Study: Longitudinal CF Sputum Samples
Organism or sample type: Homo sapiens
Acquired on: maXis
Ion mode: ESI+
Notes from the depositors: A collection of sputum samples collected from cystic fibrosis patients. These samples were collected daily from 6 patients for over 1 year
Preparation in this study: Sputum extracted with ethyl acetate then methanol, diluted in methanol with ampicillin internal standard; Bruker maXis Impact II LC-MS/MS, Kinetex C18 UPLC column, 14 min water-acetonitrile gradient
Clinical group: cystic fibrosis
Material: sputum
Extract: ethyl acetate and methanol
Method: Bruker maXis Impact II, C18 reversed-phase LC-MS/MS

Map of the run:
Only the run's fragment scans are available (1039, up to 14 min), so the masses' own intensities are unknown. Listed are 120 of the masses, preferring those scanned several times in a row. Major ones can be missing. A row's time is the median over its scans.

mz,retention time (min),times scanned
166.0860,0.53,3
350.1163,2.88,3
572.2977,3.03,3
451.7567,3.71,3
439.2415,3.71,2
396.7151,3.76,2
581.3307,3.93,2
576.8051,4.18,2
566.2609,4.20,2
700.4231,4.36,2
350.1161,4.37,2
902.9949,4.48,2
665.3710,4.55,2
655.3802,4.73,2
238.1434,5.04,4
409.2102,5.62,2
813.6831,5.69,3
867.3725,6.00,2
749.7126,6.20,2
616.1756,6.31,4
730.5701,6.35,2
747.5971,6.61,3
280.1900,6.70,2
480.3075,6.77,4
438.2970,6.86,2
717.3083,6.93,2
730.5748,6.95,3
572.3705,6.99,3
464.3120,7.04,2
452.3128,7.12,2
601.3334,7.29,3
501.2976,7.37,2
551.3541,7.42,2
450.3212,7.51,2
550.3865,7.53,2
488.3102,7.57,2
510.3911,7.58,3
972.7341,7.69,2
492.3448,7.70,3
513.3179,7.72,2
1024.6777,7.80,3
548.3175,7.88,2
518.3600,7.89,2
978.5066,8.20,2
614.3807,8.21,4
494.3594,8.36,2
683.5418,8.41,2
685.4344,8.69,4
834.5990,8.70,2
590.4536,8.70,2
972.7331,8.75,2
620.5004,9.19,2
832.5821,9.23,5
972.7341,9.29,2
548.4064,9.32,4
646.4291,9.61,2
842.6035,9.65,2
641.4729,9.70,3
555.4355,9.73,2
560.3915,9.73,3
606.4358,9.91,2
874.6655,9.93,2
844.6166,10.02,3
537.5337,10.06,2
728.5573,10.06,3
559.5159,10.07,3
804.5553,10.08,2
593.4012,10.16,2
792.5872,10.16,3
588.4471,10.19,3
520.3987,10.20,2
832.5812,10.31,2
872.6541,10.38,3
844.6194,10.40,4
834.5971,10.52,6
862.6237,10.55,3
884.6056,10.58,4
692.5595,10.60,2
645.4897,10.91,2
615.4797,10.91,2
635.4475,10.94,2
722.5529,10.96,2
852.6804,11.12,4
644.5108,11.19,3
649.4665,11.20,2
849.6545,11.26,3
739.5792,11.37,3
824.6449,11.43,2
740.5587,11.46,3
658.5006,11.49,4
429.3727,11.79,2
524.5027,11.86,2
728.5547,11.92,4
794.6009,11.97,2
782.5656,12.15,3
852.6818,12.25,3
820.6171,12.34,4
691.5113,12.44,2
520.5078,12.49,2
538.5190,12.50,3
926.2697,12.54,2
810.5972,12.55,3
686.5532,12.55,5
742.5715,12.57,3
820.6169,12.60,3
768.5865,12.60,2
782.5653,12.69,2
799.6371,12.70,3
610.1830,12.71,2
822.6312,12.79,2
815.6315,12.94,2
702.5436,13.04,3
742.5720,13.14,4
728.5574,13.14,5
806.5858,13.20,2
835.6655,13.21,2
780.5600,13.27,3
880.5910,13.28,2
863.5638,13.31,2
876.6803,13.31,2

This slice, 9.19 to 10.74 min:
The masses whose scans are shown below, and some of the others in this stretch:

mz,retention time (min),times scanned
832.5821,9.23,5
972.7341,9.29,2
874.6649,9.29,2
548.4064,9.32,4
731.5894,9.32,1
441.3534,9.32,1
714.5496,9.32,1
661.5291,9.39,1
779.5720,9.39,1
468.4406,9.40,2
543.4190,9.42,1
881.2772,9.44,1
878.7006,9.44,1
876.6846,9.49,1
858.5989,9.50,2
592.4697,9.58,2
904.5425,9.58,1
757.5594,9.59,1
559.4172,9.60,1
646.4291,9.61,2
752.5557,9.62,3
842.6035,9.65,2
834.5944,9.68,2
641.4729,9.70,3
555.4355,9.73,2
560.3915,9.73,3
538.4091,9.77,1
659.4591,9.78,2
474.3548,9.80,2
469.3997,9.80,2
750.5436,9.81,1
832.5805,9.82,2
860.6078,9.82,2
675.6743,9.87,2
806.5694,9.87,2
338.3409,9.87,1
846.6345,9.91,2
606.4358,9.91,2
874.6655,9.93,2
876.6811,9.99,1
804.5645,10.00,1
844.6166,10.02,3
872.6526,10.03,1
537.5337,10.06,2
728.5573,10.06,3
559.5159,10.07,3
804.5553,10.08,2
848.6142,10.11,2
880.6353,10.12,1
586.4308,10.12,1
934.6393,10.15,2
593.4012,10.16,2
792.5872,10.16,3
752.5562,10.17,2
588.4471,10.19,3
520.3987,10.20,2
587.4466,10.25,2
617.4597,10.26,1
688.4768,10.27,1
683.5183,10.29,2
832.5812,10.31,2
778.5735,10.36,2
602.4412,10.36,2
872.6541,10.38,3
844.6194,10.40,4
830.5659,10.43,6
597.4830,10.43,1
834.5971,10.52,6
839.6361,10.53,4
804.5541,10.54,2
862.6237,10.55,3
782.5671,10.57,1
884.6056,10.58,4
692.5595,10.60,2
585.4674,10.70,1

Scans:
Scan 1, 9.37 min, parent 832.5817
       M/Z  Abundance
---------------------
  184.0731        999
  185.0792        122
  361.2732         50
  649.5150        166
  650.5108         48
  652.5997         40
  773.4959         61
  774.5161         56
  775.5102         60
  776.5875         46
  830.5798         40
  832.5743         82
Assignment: Level 3: PC 40:7 | C48H82NO8P | [M+H]+.
Annotated peaks: 832.5743 = C48H83NO8P+ precursor; 776.5875 = C46H83NO6P+ (C2O2 lost); 652.5997 = C44H78NO2+; 361.2732 = C23H37O3+

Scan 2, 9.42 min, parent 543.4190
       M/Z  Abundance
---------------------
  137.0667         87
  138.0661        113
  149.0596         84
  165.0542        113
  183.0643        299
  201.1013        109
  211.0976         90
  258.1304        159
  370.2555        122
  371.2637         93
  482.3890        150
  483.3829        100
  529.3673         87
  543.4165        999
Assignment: Candidate ion formulas, none certain: C30H59N2O4S+ 0.19.

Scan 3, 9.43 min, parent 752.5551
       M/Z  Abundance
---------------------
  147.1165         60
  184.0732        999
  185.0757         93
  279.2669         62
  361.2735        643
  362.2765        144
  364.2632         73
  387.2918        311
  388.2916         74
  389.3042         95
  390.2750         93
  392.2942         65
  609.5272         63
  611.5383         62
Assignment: Composition C43H79NO7P+; not identified further. Confidence 0.93. Class: Glycerophospholipids.
Annotated peaks: 611.5383 = C41H71O3+; 609.5272 = C41H69O3+; 389.3042 = C25H41O3+; 361.2735 = C23H37O3+; 279.2669 = C19H35O+; 147.1165 = C11H15+

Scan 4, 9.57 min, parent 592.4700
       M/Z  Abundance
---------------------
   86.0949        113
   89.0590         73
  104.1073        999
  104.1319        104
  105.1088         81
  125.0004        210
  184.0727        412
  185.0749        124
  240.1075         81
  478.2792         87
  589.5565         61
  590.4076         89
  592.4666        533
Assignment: Lipid LPC O-24:1 (C32H66NO6P, [M+H]+); chains and positions are not fixed. Confidence 0.91.
Annotated peaks: 592.4666 = C32H67NO6P+ precursor; 125.0004 = C2H6O4P+; 104.1073 = C5H14NO+; 86.0949 = C5H12N+

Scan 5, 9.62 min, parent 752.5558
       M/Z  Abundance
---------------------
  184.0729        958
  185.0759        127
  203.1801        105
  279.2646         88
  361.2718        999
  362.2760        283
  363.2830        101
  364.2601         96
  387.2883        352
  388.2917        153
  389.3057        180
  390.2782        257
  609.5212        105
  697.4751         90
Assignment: Composition C43H79NO7P+; not identified further. Confidence 0.93. Class: Glycerophospholipids.
Annotated peaks: 389.3057 = C25H41O3+; 387.2883 = C25H39O3+; 361.2718 = C23H37O3+; 203.1801 = C15H23+

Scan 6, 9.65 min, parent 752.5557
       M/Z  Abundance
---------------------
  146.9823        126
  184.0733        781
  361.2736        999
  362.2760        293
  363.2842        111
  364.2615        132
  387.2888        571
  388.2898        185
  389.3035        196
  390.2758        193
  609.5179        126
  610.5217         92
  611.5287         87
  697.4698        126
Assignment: Composition C43H79NO7P+; not identified further. Confidence 0.93. Class: Glycerophospholipids.
Annotated peaks: 389.3035 = C25H41O3+; 387.2888 = C25H39O3+; 361.2736 = C23H37O3+; 146.9823 = C4H4O4P+

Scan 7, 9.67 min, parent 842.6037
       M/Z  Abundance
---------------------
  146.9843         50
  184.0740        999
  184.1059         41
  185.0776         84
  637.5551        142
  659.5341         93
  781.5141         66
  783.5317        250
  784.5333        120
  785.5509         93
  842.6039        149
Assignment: Composition C48H86NNaO7P+; not identified further. Confidence 0.92. Class: Glycerophospholipids. This ion alone may not settle the call.
Annotated peaks: 842.6039 = C48H86NNaO7P+ precursor; 783.5317 = C45H77NaO7P+ (C3H9N lost); 146.9843 = C4H4O4P+

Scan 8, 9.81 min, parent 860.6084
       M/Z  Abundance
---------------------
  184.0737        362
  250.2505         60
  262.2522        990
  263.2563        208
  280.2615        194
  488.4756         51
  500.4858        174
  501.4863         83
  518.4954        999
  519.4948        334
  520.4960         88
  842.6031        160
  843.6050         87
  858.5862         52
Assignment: Level 3: C46H85NO13 | [M+H]+ | Hex2Cer 18:2;O2/16:0 or isomer. Double-bond positions are not determined. Class: dihexosylceramide.
Annotated peaks: 842.6031 = C46H84NO12+ (H2O lost); 518.4954 = C34H64NO2+; 500.4858 = C34H62NO+; 280.2615 = C18H34NO+; 262.2522 = C18H32N+; 250.2505 = C17H32N+

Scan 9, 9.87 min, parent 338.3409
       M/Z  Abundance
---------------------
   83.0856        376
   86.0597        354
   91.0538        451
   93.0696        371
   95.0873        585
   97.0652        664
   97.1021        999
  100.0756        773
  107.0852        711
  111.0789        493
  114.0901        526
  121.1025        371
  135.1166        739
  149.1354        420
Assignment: Likely the lipid FA 22:1 amide (C22H43NO, [M+H]+). Confidence 0.87.
Annotated peaks: 135.1166 = C10H15+; 114.0901 = C6H12NO+; 111.0789 = C7H11O+; 107.0852 = C8H11+; 100.0756 = C5H10NO+; 97.1021 = C7H13+; 97.0652 = C6H9O+; 93.0696 = C7H9+; 91.0538 = C7H7+; 86.0597 = C4H8NO+; 83.0856 = C6H11+

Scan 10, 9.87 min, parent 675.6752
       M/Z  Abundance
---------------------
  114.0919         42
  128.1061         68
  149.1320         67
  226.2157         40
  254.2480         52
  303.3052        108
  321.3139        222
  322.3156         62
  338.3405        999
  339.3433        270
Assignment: Appears at about the same time as scan 9, and together they fit one molecule, C22H43NO, as [M+H]+ there and [2M+H]+ here. The ion is then C44H87N2O2+.
Annotated peaks: 338.3405 = C22H44NO+; 321.3139 = C22H41O+; 303.3052 = C22H39+; 254.2480 = C16H32NO+; 226.2157 = C14H28NO+; 149.1320 = C11H17+; 128.1061 = C7H14NO+; 114.0919 = C6H12NO+

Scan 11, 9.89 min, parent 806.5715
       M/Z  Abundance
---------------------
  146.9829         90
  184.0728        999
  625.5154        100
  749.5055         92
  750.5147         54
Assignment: Likely formula C46H80NO8P ([M+H]+, ion C46H81NO8P+). Confidence 0.93. Class: Glycerophospholipids.
Annotated peaks: 749.5055 = C43H74O8P+ (C3H7N lost); 146.9829 = C4H4O4P+

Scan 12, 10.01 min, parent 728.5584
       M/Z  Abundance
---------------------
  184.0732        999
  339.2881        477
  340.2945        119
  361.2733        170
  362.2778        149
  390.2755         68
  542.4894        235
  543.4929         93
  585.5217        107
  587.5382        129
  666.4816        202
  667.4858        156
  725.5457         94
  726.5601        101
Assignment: Composition C41H79NO7P+; not identified further. Confidence 0.95. Class: Glycerophospholipids.
Annotated peaks: 666.4816 = C38H69NO6P+; 587.5382 = C39H71O3+; 585.5217 = C39H69O3+; 542.4894 = C36H64NO2+; 362.2778 = C19H41NO3P+; 361.2733 = C23H37O3+; 339.2881 = C21H39O3+

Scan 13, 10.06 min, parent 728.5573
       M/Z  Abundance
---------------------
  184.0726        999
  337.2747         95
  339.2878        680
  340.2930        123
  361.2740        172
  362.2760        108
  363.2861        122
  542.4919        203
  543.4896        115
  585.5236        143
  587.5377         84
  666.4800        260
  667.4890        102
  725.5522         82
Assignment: Composition C41H79NO7P+; not identified further. Confidence 1.00. Class: Glycerophospholipids.
Annotated peaks: 666.4800 = C38H69NO6P+; 587.5377 = C39H71O3+; 585.5236 = C39H69O3+; 542.4919 = C36H64NO2+; 363.2861 = C23H39O3+; 361.2740 = C23H37O3+; 339.2878 = C21H39O3+; 337.2747 = C21H37O3+

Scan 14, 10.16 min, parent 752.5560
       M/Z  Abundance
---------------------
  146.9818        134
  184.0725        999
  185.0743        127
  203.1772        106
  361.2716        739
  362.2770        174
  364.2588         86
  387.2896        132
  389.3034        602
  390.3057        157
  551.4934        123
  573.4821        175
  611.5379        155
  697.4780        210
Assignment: Composition C43H79NO7P+; not identified further. Confidence 0.99. Class: Glycerophospholipids.
Annotated peaks: 611.5379 = C41H71O3+; 389.3034 = C25H41O3+; 387.2896 = C25H39O3+; 364.2588 = C18H39NO4P+; 361.2716 = C23H37O3+; 203.1772 = C15H23+

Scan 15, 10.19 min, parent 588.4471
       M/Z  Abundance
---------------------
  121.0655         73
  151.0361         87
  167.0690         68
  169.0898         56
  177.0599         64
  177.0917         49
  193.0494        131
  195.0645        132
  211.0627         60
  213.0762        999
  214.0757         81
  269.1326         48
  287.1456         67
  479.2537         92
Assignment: Likely formula C32H58O8 ([M+NH4]+, ion C32H62NO8+). This scan alone may not settle the call. Confidence 0.82.
Structure candidates for C32H58O8 [M+NH4]+, most likely first: 22% tris(2-ethylhexyl) 2-acetyloxypropane-1,2,3-tricarboxylate, CCCCC(CC)COC(=O)CC(CC(=O)OCC(CC)CCCC)(OC(C)=O)C(=O)OCC(CC)CCCC; 78% something else
Annotated peaks: 287.1456 = C14H23O6+; 213.0762 = C10H13O5+; 195.0645 = C10H11O4+; 193.0494 = C10H9O4+; 177.0917 = C11H13O2+; 167.0690 = C9H11O3+; 121.0655 = C8H9O+

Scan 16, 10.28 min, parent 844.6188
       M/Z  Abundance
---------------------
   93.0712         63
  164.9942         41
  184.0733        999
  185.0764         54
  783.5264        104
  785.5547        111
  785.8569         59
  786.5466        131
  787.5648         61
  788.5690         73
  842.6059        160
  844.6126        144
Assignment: Best ion formula, uncertain: C48H88NNaO7P+. Confidence 0.52.
Annotated peaks: 844.6126 = C48H88NNaO7P+ precursor; 787.5648 = C45H81NaO7P+ (C3H7N lost)

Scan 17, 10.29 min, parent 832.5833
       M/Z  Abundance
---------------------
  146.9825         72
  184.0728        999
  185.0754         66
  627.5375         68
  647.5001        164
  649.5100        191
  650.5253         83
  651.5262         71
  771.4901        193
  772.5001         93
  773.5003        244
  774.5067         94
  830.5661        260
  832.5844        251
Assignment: Likely formula C48H82NO8P ([M+H]+, ion C48H83NO8P+). Confidence 0.87. Class: Glycerophospholipids. This scan alone may not settle the call.
Annotated peaks: 832.5844 = C48H83NO8P+ precursor; 627.5375 = C41H71O4+; 146.9825 = C4H4O4P+

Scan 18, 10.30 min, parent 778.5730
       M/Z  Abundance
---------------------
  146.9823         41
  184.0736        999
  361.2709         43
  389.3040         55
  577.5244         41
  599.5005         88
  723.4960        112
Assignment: Likely formula C45H80NO7P ([M+H]+, ion C45H81NO7P+). Confidence 0.75.
Annotated peaks: 599.5005 = C39H67O4+; 389.3040 = C25H41O3+; 361.2709 = C23H37O3+; 146.9823 = C4H4O4P+

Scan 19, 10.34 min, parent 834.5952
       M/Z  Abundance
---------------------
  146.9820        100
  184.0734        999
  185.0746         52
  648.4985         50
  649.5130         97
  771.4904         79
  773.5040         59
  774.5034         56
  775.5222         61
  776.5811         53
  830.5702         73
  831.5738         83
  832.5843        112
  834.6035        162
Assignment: Likely the lipid PC 40:6 (C48H84NO8P, [M+H]+). Confidence 0.76.
Annotated peaks: 834.6035 = C48H85NO8P+ precursor; 775.5222 = C45H76O8P+ (C3H9N lost); 648.4985 = C35H71NO7P+

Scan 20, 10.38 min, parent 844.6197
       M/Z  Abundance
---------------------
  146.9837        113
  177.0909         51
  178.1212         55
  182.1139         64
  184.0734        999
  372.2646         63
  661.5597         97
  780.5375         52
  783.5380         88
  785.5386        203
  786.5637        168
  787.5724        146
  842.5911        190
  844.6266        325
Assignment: Tentatively the lipid PC O-42:8 (C50H86NO7P, [M+H]+). This scan alone may not settle the call. Confidence 0.69.
Annotated peaks: 844.6266 = C50H87NO7P+ precursor; 785.5386 = C47H78O7P+ (C3H9N lost); 178.1212 = C11H16NO+; 177.0909 = C11H13O2+; 146.9837 = C4H4O4P+

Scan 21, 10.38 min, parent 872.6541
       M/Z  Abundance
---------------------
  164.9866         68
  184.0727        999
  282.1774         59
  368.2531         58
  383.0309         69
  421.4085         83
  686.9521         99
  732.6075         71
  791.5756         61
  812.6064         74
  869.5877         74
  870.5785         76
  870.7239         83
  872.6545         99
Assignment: Lipid: PC O-44:8 (C52H90NO7P, [M+H]+).
Annotated peaks: 872.6545 = C52H91NO7P+ precursor; 791.5756 = C50H80O5P+; 368.2531 = C17H39NO5P+

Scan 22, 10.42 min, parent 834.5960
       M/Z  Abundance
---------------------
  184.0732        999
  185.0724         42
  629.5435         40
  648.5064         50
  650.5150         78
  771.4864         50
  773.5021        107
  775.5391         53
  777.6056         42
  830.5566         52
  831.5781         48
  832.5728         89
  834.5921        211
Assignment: Likely formula C48H84NO8P ([M+H]+, ion C48H85NO8P+). Confidence 0.96. Class: Glycerophospholipids.
Annotated peaks: 834.5921 = C48H85NO8P+ precursor; 648.5064 = C39H71NO4P+

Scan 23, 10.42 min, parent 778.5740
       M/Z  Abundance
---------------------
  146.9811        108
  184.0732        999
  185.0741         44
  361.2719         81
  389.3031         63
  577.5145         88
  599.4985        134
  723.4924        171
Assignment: Likely formula C45H80NO7P ([M+H]+, ion C45H81NO7P+). Confidence 0.74.
Annotated peaks: 389.3031 = C25H41O3+; 361.2719 = C23H37O3+

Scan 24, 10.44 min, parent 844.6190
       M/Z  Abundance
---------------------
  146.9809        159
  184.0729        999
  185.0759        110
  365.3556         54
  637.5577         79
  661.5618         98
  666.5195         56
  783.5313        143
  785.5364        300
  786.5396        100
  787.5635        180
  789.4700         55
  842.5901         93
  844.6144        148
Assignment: Best ion formula, uncertain: C48H88NNaO7P+. Confidence 0.52.
Annotated peaks: 844.6144 = C48H88NNaO7P+ precursor; 787.5635 = C45H81NaO7P+ (C3H7N lost); 785.5364 = C45H79NaO7P+ (C3H9N lost); 637.5577 = C43H73O3+; 146.9809 = C2H5NaO4P+

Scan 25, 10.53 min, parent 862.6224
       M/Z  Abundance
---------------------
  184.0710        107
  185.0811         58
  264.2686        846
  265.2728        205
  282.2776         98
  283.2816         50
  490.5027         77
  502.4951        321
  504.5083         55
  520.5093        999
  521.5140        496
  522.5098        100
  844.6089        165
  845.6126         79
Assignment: Lipid Hex2Cer 18:1;O2/16:0 (C46H87NO13, [M+H]+), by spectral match. Class: dihexosylceramide.
Annotated peaks: 520.5093 = C34H66NO2+; 504.5083 = C34H66NO+; 502.4951 = C34H64NO+; 282.2776 = C18H36NO+; 264.2686 = C18H34N+

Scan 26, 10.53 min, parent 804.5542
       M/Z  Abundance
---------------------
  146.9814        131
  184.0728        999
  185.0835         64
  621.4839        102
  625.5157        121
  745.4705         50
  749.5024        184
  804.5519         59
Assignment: Likely the lipid PC 38:7 (C46H78NO8P, [M+H]+). Confidence 0.86.
Annotated peaks: 804.5519 = C46H79NO8P+ precursor; 749.5024 = C43H74O8P+ (C3H5N lost)

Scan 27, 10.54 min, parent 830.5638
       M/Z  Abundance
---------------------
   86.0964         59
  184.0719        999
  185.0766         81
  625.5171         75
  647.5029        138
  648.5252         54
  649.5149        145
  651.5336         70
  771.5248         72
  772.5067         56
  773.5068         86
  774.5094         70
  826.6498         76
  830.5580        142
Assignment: PC 40:8, C48H80NO8P, [M+H]+; phosphatidylcholine by its class-specific fragments.
Annotated peaks: 830.5580 = C48H81NO8P+ precursor; 774.5094 = C44H73NO8P+ (C4H8 lost); 773.5068 = C45H74O8P+ (C3H7N lost); 771.5248 = C46H76O7P+ (C2H5NO lost); 86.0964 = C5H12N+

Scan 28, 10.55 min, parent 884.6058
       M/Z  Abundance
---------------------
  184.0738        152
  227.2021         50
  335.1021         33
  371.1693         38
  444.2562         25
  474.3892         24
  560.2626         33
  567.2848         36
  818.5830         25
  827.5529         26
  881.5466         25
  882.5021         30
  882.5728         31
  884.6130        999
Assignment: Comes out with scan 25, and together they fit one molecule, C46H87NO13, as [M+H]+ there and [M+Na]+ here. Going by this scan only: Best ion formula, uncertain: C52H87NO8P+. This scan alone may not settle the call.

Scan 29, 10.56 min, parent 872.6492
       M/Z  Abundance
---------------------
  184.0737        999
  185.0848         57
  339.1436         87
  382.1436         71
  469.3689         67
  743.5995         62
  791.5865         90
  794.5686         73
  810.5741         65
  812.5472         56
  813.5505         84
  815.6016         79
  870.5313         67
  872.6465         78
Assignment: Level 3: PC O-44:8 | C52H90NO7P | [M+H]+.
Annotated peaks: 872.6465 = C52H91NO7P+ precursor; 810.5741 = C49H81NO6P+; 791.5865 = C47H84O7P+ (C5H7N lost)

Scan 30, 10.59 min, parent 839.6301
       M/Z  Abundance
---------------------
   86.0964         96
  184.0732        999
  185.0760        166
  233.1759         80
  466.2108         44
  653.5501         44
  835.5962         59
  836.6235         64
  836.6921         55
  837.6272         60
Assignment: Best ion formula, uncertain: C47H88N2O8P+. Confidence 0.58.
Annotated peaks: 86.0964 = C5H12N+

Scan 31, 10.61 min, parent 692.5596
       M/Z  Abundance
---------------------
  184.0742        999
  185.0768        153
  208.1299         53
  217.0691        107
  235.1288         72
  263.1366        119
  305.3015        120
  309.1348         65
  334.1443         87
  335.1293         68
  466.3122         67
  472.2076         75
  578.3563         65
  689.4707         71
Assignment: [M+H]+ of PC O-30:0, C38H78NO7P (rule-based lipid annotation). Sum composition; the individual chains are not resolved.

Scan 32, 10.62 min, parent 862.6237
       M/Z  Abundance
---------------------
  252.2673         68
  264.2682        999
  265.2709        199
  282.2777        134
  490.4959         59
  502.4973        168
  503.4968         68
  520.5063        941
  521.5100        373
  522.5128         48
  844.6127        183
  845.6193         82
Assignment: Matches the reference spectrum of Hex2Cer 18:1;O2/16:0: C46H87NO13, ion [M+H]+. Compound class: dihexosylceramide.
Annotated peaks: 844.6127 = C46H86NO12+ (H2O lost); 520.5063 = C34H66NO2+; 502.4973 = C34H64NO+; 490.4959 = C33H64NO+; 282.2777 = C18H36NO+; 264.2682 = C18H34N+; 252.2673 = C17H34N+

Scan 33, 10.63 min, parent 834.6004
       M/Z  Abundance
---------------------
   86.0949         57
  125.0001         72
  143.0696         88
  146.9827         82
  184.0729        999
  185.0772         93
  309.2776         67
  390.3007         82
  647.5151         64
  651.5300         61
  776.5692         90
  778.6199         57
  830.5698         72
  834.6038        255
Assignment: Likely formula C48H84NO8P ([M+H]+, ion C48H85NO8P+). Confidence 0.97. Class: Glycerophospholipids.
Annotated peaks: 834.6038 = C48H85NO8P+ precursor; 647.5151 = C40H72O4P+; 390.3007 = C24H40NO3+; 309.2776 = C20H37O2+; 146.9827 = C4H4O4P+; 143.0696 = C7H11O3+; 125.0001 = C2H6O4P+; 86.0949 = C5H12N+

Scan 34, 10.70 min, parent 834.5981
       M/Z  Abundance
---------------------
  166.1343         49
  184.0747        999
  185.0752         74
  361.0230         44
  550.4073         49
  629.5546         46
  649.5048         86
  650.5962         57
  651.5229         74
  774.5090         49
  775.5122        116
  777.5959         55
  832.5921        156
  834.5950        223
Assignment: Likely formula C48H84NO8P ([M+H]+, ion C48H85NO8P+). Confidence 0.83. Class: Glycerophospholipids.

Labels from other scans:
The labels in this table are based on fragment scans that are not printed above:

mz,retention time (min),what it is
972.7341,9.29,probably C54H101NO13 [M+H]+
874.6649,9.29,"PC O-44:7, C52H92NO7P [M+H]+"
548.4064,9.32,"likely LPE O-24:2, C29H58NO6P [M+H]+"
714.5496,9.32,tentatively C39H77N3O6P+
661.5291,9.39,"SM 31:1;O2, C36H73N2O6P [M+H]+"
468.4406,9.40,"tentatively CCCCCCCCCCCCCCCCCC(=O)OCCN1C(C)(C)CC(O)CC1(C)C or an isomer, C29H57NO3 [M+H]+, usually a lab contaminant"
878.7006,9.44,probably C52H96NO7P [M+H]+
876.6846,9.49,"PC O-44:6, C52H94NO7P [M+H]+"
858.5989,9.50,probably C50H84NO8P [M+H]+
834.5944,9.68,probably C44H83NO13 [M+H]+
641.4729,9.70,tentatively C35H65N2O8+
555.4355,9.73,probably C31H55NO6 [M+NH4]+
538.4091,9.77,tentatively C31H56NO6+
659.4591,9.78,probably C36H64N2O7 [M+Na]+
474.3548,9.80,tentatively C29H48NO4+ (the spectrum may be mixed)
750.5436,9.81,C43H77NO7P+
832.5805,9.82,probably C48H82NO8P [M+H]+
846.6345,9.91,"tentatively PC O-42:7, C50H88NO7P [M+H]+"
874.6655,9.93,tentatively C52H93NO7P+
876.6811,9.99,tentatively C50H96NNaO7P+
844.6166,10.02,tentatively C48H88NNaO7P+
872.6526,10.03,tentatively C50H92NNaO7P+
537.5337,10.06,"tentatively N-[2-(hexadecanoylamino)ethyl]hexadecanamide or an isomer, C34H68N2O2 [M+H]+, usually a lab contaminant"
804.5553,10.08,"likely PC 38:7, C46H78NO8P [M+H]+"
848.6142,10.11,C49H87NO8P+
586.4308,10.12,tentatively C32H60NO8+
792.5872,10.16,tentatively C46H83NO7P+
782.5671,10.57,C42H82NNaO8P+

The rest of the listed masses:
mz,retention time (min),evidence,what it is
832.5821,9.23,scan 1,"PC 40:7, C48H82NO8P [M+H]+"
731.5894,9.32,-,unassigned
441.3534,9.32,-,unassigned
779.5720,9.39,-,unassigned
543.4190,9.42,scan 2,unassigned
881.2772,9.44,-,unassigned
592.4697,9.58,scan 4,"LPC O-24:1, C32H66NO6P [M+H]+"
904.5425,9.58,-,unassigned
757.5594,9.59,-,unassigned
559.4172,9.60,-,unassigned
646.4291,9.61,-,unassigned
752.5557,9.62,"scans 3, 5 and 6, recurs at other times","C43H79NO7P+ (perhaps background, or a peak's tail)"
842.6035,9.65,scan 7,probably C48H86NNaO7P+
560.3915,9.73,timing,probably [M+Na]+ of the molecule that gives 555.4355 (C31H55NO6)
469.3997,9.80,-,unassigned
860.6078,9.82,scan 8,"tentatively Hex2Cer 18:2;O2/16:0 or an isomer, C46H85NO13 [M+H]+"
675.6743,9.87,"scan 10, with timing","probably [2M+H]+ of the molecule that gives 338.3409 (likely FA 22:1 amide), usually a lab contaminant"
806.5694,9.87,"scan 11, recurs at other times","probably C46H80NO8P [M+H]+ (perhaps background, or a peak's tail)"
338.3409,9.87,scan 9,"likely FA 22:1 amide, C22H43NO [M+H]+, usually a lab contaminant"
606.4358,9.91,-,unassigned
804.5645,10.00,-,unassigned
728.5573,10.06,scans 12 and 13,C41H79NO7P+
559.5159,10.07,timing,"probably [M+Na]+ of the molecule that gives 537.5337 (tentatively N-[2-(hexadecanoylamino)ethyl]hexadecanamide or an isomer), usually a lab contaminant"
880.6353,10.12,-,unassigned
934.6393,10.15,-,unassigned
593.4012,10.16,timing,probably [M+Na]+ of the molecule that gives 588.4471 (C32H58O8)
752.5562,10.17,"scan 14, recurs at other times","C43H79NO7P+ (perhaps background, or a peak's tail)"
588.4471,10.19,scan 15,probably C32H58O8 [M+NH4]+
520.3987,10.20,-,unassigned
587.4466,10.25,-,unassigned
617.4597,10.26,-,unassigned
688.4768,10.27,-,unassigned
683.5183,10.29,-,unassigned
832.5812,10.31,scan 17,probably C48H82NO8P [M+H]+
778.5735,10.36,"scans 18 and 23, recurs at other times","probably C45H80NO7P [M+H]+ (perhaps background, or a peak's tail)"
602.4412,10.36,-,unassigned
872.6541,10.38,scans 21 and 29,"PC O-44:8, C52H90NO7P [M+H]+"
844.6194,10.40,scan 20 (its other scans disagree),"tentatively PC O-42:8, C50H86NO7P [M+H]+"
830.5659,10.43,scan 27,"PC 40:8, C48H80NO8P [M+H]+"
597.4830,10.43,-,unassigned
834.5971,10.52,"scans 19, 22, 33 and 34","likely PC 40:6, C48H84NO8P [M+H]+"
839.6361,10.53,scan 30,tentatively C47H88N2O8P+
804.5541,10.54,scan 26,"likely PC 38:7, C46H78NO8P [M+H]+"
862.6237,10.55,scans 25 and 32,"putatively Hex2Cer 18:1;O2/16:0, C46H87NO13 [M+H]+"
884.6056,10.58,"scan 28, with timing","tentatively C52H87NO8P+, though it may just be [M+Na]+ of the molecule that gives 862.6237 (putatively Hex2Cer 18:1;O2/16:0)"
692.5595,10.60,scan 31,"PC O-30:0, C38H78NO7P [M+H]+"
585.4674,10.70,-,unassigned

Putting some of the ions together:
- At 9.73 min, 2 masses probably come from one molecule, C31H55NO6: 555.4355 [M+NH4]+ and 560.3915 [M+Na]+.
- At 9.87 min, 2 masses probably come from one molecule, likely FA 22:1 amide (C22H43NO), usually a lab contaminant: 338.3409 [M+H]+ and 675.6743 [2M+H]+.
- At 10.06 min, 2 masses probably come from one molecule, tentatively N-[2-(hexadecanoylamino)ethyl]hexadecanamide or an isomer (C34H68N2O2), usually a lab contaminant: 537.5337 [M+H]+ and 559.5159 [M+Na]+.
- At 10.19 min, 2 masses probably come from one molecule, C32H58O8: 588.4471 [M+NH4]+ and 593.4012 [M+Na]+.